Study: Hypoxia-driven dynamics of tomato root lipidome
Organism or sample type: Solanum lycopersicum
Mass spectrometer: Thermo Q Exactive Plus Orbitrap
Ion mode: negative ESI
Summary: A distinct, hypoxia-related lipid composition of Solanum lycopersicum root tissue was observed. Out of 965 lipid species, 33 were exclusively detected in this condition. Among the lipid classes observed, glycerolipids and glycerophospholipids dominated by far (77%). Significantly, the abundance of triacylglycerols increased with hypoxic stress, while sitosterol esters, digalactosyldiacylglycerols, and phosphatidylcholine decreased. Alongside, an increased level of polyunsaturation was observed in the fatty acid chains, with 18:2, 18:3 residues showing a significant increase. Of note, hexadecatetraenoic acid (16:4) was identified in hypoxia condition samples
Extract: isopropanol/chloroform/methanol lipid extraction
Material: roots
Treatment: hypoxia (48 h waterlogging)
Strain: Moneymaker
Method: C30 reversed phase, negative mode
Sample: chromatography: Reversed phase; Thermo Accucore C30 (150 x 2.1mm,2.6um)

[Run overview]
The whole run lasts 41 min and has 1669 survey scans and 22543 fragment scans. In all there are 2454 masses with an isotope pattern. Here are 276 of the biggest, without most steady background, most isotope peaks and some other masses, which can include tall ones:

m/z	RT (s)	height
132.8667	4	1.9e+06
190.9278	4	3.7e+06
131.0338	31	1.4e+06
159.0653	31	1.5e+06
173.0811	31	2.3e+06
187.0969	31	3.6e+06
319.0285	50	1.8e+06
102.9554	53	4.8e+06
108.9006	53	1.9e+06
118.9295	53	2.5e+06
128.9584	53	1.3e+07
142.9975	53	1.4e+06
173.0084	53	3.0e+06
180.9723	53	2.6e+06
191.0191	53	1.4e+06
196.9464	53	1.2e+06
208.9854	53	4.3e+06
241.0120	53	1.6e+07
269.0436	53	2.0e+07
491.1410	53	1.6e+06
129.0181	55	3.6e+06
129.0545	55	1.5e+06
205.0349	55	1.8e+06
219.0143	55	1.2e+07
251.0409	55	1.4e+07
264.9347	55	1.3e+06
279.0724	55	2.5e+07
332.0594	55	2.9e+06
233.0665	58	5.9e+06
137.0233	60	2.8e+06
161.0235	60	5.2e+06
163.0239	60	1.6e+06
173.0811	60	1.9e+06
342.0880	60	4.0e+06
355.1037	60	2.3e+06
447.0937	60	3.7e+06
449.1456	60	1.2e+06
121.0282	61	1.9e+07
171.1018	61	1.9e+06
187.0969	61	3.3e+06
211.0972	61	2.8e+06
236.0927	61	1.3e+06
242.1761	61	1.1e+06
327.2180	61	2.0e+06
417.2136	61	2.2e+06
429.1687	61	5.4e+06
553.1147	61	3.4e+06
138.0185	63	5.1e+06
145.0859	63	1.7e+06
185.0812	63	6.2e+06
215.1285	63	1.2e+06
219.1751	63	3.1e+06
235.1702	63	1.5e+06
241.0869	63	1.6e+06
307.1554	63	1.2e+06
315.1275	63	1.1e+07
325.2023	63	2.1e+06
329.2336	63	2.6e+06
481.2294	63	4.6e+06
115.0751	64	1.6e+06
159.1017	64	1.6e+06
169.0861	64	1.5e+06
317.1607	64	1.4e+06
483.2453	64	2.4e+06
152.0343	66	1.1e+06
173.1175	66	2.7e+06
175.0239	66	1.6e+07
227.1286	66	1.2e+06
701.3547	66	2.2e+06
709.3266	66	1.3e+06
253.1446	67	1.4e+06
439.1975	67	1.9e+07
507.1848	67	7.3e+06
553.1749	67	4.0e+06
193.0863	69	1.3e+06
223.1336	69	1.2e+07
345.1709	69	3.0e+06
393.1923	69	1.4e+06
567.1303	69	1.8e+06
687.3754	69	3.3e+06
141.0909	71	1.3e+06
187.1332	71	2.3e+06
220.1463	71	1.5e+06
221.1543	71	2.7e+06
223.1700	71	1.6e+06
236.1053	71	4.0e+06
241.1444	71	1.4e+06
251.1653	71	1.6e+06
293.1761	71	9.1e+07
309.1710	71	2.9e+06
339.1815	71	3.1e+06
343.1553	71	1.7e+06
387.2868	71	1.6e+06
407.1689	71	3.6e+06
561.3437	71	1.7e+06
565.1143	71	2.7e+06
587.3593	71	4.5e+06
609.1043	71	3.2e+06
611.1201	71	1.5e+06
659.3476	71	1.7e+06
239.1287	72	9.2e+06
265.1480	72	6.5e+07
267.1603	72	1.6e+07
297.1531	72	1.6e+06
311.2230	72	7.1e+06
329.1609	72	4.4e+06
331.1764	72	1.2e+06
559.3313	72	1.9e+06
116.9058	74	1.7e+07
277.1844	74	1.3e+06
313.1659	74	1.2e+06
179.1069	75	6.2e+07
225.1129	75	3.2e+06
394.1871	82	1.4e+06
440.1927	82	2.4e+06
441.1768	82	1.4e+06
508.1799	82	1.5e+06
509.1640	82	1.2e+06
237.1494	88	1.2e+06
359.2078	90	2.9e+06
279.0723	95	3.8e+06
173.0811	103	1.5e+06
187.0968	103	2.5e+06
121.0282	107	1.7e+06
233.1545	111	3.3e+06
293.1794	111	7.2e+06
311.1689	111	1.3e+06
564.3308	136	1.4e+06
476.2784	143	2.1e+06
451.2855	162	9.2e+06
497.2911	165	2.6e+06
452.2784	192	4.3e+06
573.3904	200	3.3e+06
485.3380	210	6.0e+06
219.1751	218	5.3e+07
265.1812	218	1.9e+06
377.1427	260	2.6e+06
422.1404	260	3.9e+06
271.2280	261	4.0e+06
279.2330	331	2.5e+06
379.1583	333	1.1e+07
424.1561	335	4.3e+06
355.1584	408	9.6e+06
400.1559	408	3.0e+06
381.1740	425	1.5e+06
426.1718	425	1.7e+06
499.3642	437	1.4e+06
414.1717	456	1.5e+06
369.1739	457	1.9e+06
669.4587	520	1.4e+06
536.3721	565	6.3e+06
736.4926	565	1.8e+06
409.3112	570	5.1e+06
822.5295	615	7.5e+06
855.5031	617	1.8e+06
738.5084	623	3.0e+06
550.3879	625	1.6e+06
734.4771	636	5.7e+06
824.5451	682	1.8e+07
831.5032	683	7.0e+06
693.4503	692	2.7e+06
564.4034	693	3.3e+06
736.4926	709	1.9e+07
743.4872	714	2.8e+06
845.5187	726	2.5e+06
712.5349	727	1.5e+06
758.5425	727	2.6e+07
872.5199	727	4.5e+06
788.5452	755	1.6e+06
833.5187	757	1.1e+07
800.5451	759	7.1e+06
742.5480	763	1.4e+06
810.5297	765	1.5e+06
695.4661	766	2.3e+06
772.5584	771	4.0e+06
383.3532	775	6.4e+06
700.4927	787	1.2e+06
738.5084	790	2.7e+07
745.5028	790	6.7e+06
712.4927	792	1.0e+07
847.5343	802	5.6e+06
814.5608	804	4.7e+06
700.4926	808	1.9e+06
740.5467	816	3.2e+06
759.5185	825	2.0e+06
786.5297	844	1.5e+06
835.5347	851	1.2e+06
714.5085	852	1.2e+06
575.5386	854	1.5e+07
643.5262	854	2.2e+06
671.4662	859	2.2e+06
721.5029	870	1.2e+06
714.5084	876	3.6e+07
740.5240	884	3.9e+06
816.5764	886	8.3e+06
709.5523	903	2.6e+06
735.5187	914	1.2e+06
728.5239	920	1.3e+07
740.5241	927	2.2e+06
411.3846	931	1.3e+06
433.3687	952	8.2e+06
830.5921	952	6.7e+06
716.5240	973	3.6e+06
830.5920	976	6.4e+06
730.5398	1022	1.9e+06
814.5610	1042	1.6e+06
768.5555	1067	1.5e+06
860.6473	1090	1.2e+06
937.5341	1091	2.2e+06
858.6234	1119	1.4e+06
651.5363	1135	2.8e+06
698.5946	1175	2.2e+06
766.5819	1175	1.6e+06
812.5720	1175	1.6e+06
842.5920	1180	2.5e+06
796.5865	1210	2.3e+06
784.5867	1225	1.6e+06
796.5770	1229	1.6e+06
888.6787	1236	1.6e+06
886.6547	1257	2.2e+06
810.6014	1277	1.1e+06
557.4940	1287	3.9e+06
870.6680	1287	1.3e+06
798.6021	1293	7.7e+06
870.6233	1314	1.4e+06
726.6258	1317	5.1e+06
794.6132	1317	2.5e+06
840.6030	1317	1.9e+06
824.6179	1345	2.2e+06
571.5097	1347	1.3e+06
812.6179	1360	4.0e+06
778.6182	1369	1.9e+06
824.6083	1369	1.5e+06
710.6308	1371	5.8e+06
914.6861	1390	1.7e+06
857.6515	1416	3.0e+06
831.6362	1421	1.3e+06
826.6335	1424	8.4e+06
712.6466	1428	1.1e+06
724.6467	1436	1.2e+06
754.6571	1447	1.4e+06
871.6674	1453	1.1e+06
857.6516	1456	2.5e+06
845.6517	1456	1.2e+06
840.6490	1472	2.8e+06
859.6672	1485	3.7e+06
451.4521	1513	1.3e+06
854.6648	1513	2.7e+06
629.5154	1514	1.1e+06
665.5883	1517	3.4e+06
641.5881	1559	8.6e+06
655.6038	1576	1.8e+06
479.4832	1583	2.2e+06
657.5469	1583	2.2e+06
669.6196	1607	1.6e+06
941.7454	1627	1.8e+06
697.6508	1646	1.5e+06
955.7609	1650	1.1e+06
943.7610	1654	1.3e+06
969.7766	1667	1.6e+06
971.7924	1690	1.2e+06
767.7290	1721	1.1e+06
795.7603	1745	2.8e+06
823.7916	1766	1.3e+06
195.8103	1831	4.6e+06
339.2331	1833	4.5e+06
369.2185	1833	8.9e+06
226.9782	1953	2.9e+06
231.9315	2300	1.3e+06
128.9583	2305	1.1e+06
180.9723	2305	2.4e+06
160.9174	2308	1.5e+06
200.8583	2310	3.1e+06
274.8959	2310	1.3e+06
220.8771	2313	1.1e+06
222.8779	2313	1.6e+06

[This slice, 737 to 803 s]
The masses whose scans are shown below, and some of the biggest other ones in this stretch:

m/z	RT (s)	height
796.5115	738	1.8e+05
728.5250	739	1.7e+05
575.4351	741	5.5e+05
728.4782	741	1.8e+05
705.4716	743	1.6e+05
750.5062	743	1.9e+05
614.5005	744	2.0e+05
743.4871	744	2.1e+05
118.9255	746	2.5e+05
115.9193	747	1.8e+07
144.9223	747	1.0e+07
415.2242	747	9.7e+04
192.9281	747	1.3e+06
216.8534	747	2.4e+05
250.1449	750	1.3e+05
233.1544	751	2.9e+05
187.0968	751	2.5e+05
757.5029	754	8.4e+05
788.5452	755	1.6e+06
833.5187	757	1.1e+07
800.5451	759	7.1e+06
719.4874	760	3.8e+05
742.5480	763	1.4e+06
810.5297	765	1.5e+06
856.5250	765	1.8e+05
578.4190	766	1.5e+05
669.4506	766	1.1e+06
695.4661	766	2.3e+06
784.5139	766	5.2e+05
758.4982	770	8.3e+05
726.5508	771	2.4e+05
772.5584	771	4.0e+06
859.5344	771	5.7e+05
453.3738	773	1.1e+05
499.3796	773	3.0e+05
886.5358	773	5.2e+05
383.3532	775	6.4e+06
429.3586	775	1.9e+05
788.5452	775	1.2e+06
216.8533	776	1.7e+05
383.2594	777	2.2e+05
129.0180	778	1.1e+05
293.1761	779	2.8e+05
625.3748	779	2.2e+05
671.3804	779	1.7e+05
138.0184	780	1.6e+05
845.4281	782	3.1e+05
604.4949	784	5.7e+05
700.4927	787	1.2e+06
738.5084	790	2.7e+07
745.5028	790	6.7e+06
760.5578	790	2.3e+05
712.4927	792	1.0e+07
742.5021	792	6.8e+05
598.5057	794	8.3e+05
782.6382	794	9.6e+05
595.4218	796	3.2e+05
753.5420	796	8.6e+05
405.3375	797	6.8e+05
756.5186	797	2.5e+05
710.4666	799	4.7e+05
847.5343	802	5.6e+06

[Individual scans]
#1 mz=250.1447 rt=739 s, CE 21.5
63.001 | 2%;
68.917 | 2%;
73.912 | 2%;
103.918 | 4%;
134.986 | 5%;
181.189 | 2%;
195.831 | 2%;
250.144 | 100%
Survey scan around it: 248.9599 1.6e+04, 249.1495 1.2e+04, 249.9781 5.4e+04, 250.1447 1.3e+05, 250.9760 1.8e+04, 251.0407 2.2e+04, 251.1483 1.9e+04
Likely inorganic or metal-containing ion. A better scan would help confirm this.

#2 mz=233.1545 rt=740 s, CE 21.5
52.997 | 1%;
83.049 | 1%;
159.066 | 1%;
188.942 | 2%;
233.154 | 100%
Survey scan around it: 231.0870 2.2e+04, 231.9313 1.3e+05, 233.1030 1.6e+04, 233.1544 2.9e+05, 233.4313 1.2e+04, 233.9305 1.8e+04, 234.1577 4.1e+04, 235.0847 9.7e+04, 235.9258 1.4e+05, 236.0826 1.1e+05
Tentative composition C15H21O2-. A better scan would help confirm this.

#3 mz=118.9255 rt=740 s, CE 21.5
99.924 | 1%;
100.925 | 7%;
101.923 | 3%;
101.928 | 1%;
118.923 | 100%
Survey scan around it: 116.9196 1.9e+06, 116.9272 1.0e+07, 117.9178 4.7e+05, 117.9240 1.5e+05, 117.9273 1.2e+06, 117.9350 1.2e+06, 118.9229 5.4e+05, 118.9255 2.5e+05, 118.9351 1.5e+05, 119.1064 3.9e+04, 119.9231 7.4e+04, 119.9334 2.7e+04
Likely inorganic or metal-containing ion.

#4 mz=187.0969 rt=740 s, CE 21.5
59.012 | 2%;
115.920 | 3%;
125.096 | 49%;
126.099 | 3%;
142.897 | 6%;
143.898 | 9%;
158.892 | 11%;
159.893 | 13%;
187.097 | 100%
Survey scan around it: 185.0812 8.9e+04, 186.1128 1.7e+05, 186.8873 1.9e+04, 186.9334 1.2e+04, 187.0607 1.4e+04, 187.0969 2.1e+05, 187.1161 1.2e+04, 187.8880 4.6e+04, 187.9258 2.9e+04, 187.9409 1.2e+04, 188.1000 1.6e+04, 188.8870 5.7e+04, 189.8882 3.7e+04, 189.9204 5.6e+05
Likely inorganic or metal-containing ion. A better scan would help confirm this.

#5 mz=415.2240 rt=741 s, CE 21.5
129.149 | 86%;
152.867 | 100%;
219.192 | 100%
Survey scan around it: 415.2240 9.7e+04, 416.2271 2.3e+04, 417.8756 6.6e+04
Tentative composition C23H31N2O5-.

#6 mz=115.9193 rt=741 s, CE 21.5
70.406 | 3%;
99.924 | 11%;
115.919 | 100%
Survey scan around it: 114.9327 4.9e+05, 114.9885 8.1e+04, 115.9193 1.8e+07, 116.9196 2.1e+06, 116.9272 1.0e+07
Likely inorganic or metal-containing ion. A better scan would help confirm this.

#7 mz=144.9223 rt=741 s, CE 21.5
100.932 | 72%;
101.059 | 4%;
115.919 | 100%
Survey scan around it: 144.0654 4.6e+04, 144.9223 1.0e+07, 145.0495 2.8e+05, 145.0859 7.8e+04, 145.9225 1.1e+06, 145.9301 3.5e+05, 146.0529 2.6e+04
Likely inorganic or metal-containing ion.

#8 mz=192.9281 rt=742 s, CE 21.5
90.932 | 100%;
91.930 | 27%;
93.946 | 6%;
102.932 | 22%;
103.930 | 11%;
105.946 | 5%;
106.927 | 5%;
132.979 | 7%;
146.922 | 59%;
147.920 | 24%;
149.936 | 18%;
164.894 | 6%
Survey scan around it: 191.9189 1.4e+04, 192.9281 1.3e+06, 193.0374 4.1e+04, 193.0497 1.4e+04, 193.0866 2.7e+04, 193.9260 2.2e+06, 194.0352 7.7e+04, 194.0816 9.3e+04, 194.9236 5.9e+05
Likely inorganic or metal-containing ion.

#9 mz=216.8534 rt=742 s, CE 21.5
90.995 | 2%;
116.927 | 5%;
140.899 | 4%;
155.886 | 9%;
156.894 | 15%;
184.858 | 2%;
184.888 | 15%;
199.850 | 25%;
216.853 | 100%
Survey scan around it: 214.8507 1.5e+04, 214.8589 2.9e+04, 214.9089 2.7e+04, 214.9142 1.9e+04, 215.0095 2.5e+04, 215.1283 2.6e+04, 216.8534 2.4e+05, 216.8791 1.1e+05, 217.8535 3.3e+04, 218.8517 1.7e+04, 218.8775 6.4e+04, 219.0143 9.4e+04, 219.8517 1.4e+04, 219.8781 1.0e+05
Likely inorganic or metal-containing ion.

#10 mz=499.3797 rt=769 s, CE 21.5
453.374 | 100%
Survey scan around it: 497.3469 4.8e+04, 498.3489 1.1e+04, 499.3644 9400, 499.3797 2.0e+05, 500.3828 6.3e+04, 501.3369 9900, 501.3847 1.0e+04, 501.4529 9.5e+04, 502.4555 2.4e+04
Tentative composition C32H51O4-.
Peaks:
- m/z 453.374 C31H49O2- (loss of CH2O2)

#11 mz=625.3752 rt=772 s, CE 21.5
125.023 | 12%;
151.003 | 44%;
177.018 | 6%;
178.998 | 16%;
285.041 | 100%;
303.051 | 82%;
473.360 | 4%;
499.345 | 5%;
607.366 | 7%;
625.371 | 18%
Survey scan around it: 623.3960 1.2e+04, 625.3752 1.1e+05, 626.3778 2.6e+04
[M-H]- of C37H54O8; a weak lead is CCCCCCCCCCCCCCCCCCCCCC(=O)OC1C(=O)c2c(O)cc(O)cc2OC1c1ccc(O)c(O)c1 or something close to it. Class: Flavonoids.
Peaks:
- m/z 177.018 C9H5O4-
- m/z 285.041 C15H9O6-
- m/z 303.051 C15H11O7-
- m/z 625.371 C37H53O8- precursor

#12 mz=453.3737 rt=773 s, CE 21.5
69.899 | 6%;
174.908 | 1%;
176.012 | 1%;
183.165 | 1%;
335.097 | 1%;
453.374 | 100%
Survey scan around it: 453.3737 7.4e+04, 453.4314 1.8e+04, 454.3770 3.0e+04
Appears at about the same time as scan 10, which has this ion among its fragments, so it may be a piece formed before the scan. Going by this scan only: Tentative composition C31H49O2-.

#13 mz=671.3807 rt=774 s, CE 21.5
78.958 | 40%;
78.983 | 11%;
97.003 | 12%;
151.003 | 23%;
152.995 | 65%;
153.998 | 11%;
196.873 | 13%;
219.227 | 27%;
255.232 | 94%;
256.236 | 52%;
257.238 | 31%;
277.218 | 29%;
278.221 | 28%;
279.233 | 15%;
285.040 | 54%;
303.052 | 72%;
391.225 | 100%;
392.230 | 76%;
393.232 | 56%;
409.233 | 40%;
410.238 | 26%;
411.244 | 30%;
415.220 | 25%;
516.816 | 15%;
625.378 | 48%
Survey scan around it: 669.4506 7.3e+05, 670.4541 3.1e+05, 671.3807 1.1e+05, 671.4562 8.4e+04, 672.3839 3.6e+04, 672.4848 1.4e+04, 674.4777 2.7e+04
Elutes with scan 11, and the two masses fit one molecule, C37H54O8, as [M-H]- there and [M+HCOO]- here. The ion is then C38H55O10-.

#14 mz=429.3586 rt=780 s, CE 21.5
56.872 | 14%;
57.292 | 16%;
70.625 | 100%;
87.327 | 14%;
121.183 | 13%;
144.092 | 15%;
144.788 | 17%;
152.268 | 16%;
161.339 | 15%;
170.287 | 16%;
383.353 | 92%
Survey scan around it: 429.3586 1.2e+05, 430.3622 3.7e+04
The ion is C25H49O5-. A better scan would help confirm this. Much of the strong signal is not assigned to this ion.

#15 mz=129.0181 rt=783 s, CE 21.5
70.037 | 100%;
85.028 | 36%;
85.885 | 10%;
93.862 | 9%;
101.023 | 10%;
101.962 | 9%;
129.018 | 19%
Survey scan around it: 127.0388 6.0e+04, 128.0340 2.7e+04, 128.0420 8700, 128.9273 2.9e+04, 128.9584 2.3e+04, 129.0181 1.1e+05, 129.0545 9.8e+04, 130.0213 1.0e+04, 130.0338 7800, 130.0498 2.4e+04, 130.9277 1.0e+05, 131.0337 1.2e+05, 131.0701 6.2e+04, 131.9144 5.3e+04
Likely inorganic or metal-containing ion. A better scan would help confirm this. The spectrum may be mixed.

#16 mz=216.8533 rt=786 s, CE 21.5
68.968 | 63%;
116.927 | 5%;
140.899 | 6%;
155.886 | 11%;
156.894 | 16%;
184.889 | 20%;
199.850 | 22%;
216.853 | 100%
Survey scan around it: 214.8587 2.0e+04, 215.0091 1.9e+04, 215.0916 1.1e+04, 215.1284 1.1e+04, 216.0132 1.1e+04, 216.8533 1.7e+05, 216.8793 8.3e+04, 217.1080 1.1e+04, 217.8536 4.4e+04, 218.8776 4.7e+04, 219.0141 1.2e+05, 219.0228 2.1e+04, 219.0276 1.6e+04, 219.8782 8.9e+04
Likely inorganic or metal-containing ion. A better scan would help confirm this.

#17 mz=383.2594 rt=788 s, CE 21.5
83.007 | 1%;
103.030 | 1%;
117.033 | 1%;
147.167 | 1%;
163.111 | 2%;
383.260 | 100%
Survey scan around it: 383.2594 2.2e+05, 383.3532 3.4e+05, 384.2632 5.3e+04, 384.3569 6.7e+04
The ion is C25H35O3-. A better scan would help confirm this. The spectrum may be mixed.

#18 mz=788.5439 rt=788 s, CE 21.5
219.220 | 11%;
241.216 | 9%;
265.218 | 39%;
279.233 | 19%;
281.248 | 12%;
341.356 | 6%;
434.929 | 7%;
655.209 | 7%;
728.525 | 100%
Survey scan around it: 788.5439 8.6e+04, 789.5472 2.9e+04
Ion C42H79NO10P-, likely [M+HCOO]- of C41H78NO8P; structure open. Class: Glycerophospholipids.
Peaks:
- m/z 265.218 C17H29O2-
- m/z 279.233 C18H31O2-
- m/z 281.248 C18H33O2-
- m/z 728.525 C40H75NO8P- (loss of C2H4O2)

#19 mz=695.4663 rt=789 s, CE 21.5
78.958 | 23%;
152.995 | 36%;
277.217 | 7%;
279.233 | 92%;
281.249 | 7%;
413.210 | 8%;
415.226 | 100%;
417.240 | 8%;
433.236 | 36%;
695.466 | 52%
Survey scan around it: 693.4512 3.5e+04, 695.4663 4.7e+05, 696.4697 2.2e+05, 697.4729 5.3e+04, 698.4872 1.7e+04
PA 18:2_18:2, C39H69O8P, [M-H]-; phosphatidic acid by its class-specific fragments. Chain lengths come from the fragments; sn-positions and double-bond positions are open.
Peaks:
- m/z 277.217 C18H29O2-
- m/z 279.233 C18H31O2-
- m/z 281.249 C18H33O2-
- m/z 413.210 C21H34O6P-
- m/z 415.226 C21H36O6P-
- m/z 417.240 C21H38O6P-
- m/z 433.236 C21H38O7P-
- m/z 695.466 C39H68O8P- precursor

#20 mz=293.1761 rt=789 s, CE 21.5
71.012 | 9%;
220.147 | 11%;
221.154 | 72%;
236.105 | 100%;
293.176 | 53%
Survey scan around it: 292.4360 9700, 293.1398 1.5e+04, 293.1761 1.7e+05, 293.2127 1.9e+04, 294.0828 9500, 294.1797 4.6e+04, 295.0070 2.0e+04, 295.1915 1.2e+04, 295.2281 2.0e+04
The ion is C17H25O4-.
Peaks:
- m/z 220.147 C14H20O2-•
- m/z 221.154 C14H21O2- (loss of C3H4O2)
- m/z 236.105 C13H16O4-•
- m/z 293.176 C17H25O4- precursor

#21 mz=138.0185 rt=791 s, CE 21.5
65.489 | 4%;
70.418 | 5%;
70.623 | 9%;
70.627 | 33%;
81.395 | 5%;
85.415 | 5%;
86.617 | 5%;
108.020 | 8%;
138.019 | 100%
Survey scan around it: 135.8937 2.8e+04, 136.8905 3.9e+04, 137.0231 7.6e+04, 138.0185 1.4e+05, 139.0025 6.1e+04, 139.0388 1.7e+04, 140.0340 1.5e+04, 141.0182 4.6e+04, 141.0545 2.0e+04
Likely inorganic or metal-containing ion. A better scan would help confirm this.

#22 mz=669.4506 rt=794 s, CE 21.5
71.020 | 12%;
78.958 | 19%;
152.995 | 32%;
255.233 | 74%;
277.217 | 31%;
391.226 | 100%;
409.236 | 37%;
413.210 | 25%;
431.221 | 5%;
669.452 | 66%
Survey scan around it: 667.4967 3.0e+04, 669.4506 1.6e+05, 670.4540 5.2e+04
Level 3: PA 16:0_18:3 | C37H67O8P | [M-H]-.
Peaks:
- m/z 255.233 C16H31O2-
- m/z 277.217 C18H29O2-
- m/z 391.226 C19H36O6P-
- m/z 409.236 C19H38O7P-
- m/z 413.210 C21H34O6P-
- m/z 431.221 C21H36O7P-
- m/z 669.452 C37H66O8P- precursor

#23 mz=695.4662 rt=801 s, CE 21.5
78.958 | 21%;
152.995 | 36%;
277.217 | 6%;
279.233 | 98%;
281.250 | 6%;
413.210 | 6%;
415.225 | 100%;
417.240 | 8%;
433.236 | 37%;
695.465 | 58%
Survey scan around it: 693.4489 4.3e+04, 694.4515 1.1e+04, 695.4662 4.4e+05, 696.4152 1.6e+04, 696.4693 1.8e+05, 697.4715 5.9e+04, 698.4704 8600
The fragments point to phosphatidic acid: PA 18:2_18:2, C39H69O8P, [M-H]-.
Peaks:
- m/z 152.995 C3H6O5P-
- m/z 277.217 C18H29O2-
- m/z 279.233 C18H31O2-
- m/z 413.210 C21H34O6P-
- m/z 415.225 C21H36O6P-
- m/z 417.240 C21H38O6P-
- m/z 433.236 C21H38O7P-
- m/z 695.465 C39H68O8P- precursor

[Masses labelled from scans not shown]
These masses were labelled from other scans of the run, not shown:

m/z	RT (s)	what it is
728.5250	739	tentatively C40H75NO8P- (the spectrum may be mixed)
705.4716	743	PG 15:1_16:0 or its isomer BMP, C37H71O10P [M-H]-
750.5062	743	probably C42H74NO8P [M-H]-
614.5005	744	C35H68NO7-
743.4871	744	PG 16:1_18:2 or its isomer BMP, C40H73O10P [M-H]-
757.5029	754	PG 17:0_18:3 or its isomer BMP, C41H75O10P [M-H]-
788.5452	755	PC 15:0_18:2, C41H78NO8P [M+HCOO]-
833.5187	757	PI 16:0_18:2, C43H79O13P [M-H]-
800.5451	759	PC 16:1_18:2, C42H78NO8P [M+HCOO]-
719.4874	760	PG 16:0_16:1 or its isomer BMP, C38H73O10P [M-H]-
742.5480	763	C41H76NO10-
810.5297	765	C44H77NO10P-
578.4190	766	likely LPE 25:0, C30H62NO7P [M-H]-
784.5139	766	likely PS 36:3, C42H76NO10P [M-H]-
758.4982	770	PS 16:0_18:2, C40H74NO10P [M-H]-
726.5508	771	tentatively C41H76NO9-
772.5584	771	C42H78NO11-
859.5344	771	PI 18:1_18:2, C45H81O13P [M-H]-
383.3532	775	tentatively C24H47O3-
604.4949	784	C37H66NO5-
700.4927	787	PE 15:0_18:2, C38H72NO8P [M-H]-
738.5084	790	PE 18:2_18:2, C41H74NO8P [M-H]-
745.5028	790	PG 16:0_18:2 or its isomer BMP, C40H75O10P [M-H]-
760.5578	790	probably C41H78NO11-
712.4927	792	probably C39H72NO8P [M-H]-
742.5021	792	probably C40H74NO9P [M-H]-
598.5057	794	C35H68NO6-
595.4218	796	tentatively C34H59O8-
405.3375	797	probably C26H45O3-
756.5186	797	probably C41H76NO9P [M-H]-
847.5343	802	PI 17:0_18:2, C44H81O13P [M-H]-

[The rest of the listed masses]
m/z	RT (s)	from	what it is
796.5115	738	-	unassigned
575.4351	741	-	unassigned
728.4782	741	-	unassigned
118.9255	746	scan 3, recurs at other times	probably an inorganic or metal-containing ion (perhaps background, or a peak's tail)
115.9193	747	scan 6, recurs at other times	probably an inorganic or metal-containing ion (perhaps background, or a peak's tail)
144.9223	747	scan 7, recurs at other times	probably an inorganic or metal-containing ion (perhaps background, or a peak's tail)
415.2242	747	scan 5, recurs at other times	tentatively C23H31N2O5- (perhaps background, or a peak's tail)
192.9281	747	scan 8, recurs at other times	probably an inorganic or metal-containing ion (perhaps background, or a peak's tail)
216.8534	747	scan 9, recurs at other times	probably an inorganic or metal-containing ion (perhaps background, or a peak's tail)
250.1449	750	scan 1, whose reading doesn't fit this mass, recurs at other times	unassigned (perhaps background, or a peak's tail)
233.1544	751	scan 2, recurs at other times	tentatively C15H21O2- (perhaps background, or a peak's tail)
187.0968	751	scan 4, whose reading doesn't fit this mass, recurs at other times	unassigned (perhaps background, or a peak's tail)
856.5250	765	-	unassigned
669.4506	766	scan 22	PA 16:0_18:3, C37H67O8P [M-H]-
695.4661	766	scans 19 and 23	PA 18:2_18:2, C39H69O8P [M-H]-
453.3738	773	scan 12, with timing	C31H49O2-, probably an in-source fragment of the molecule that gives 499.3796 (tentatively C32H51O4-)
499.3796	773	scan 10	tentatively C32H51O4-
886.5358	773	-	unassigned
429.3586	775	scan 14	probably C25H49O5- (the spectrum may be mixed)
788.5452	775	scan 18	probably C41H78NO8P [M+HCOO]-
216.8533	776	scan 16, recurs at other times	probably an inorganic or metal-containing ion (perhaps background, or a peak's tail)
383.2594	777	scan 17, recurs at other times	probably C25H35O3- (the spectrum may be mixed) (perhaps background, or a peak's tail)
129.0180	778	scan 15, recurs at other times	probably an inorganic or metal-containing ion (perhaps background, or a peak's tail)
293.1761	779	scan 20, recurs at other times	C17H25O4- (perhaps background, or a peak's tail)
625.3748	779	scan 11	tentatively CCCCCCCCCCCCCCCCCCCCCC(=O)OC1C(=O)c2c(O)cc(O)cc2OC1c1ccc(O)c(O)c1 or an isomer, C37H54O8 [M-H]-
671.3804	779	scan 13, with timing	probably [M+HCOO]- of the molecule that gives 625.3748 (C37H54O8)
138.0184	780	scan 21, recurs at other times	probably an inorganic or metal-containing ion (perhaps background, or a peak's tail)
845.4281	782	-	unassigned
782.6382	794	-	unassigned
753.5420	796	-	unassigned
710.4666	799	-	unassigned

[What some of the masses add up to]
- At 779 s, 2 masses probably come from one molecule, tentatively CCCCCCCCCCCCCCCCCCCCCC(=O)OC1C(=O)c2c(O)cc(O)cc2OC1c1ccc(O)c(O)c1 or an isomer (C37H54O8): 625.3748 [M-H]- and 671.3804 [M+HCOO]-.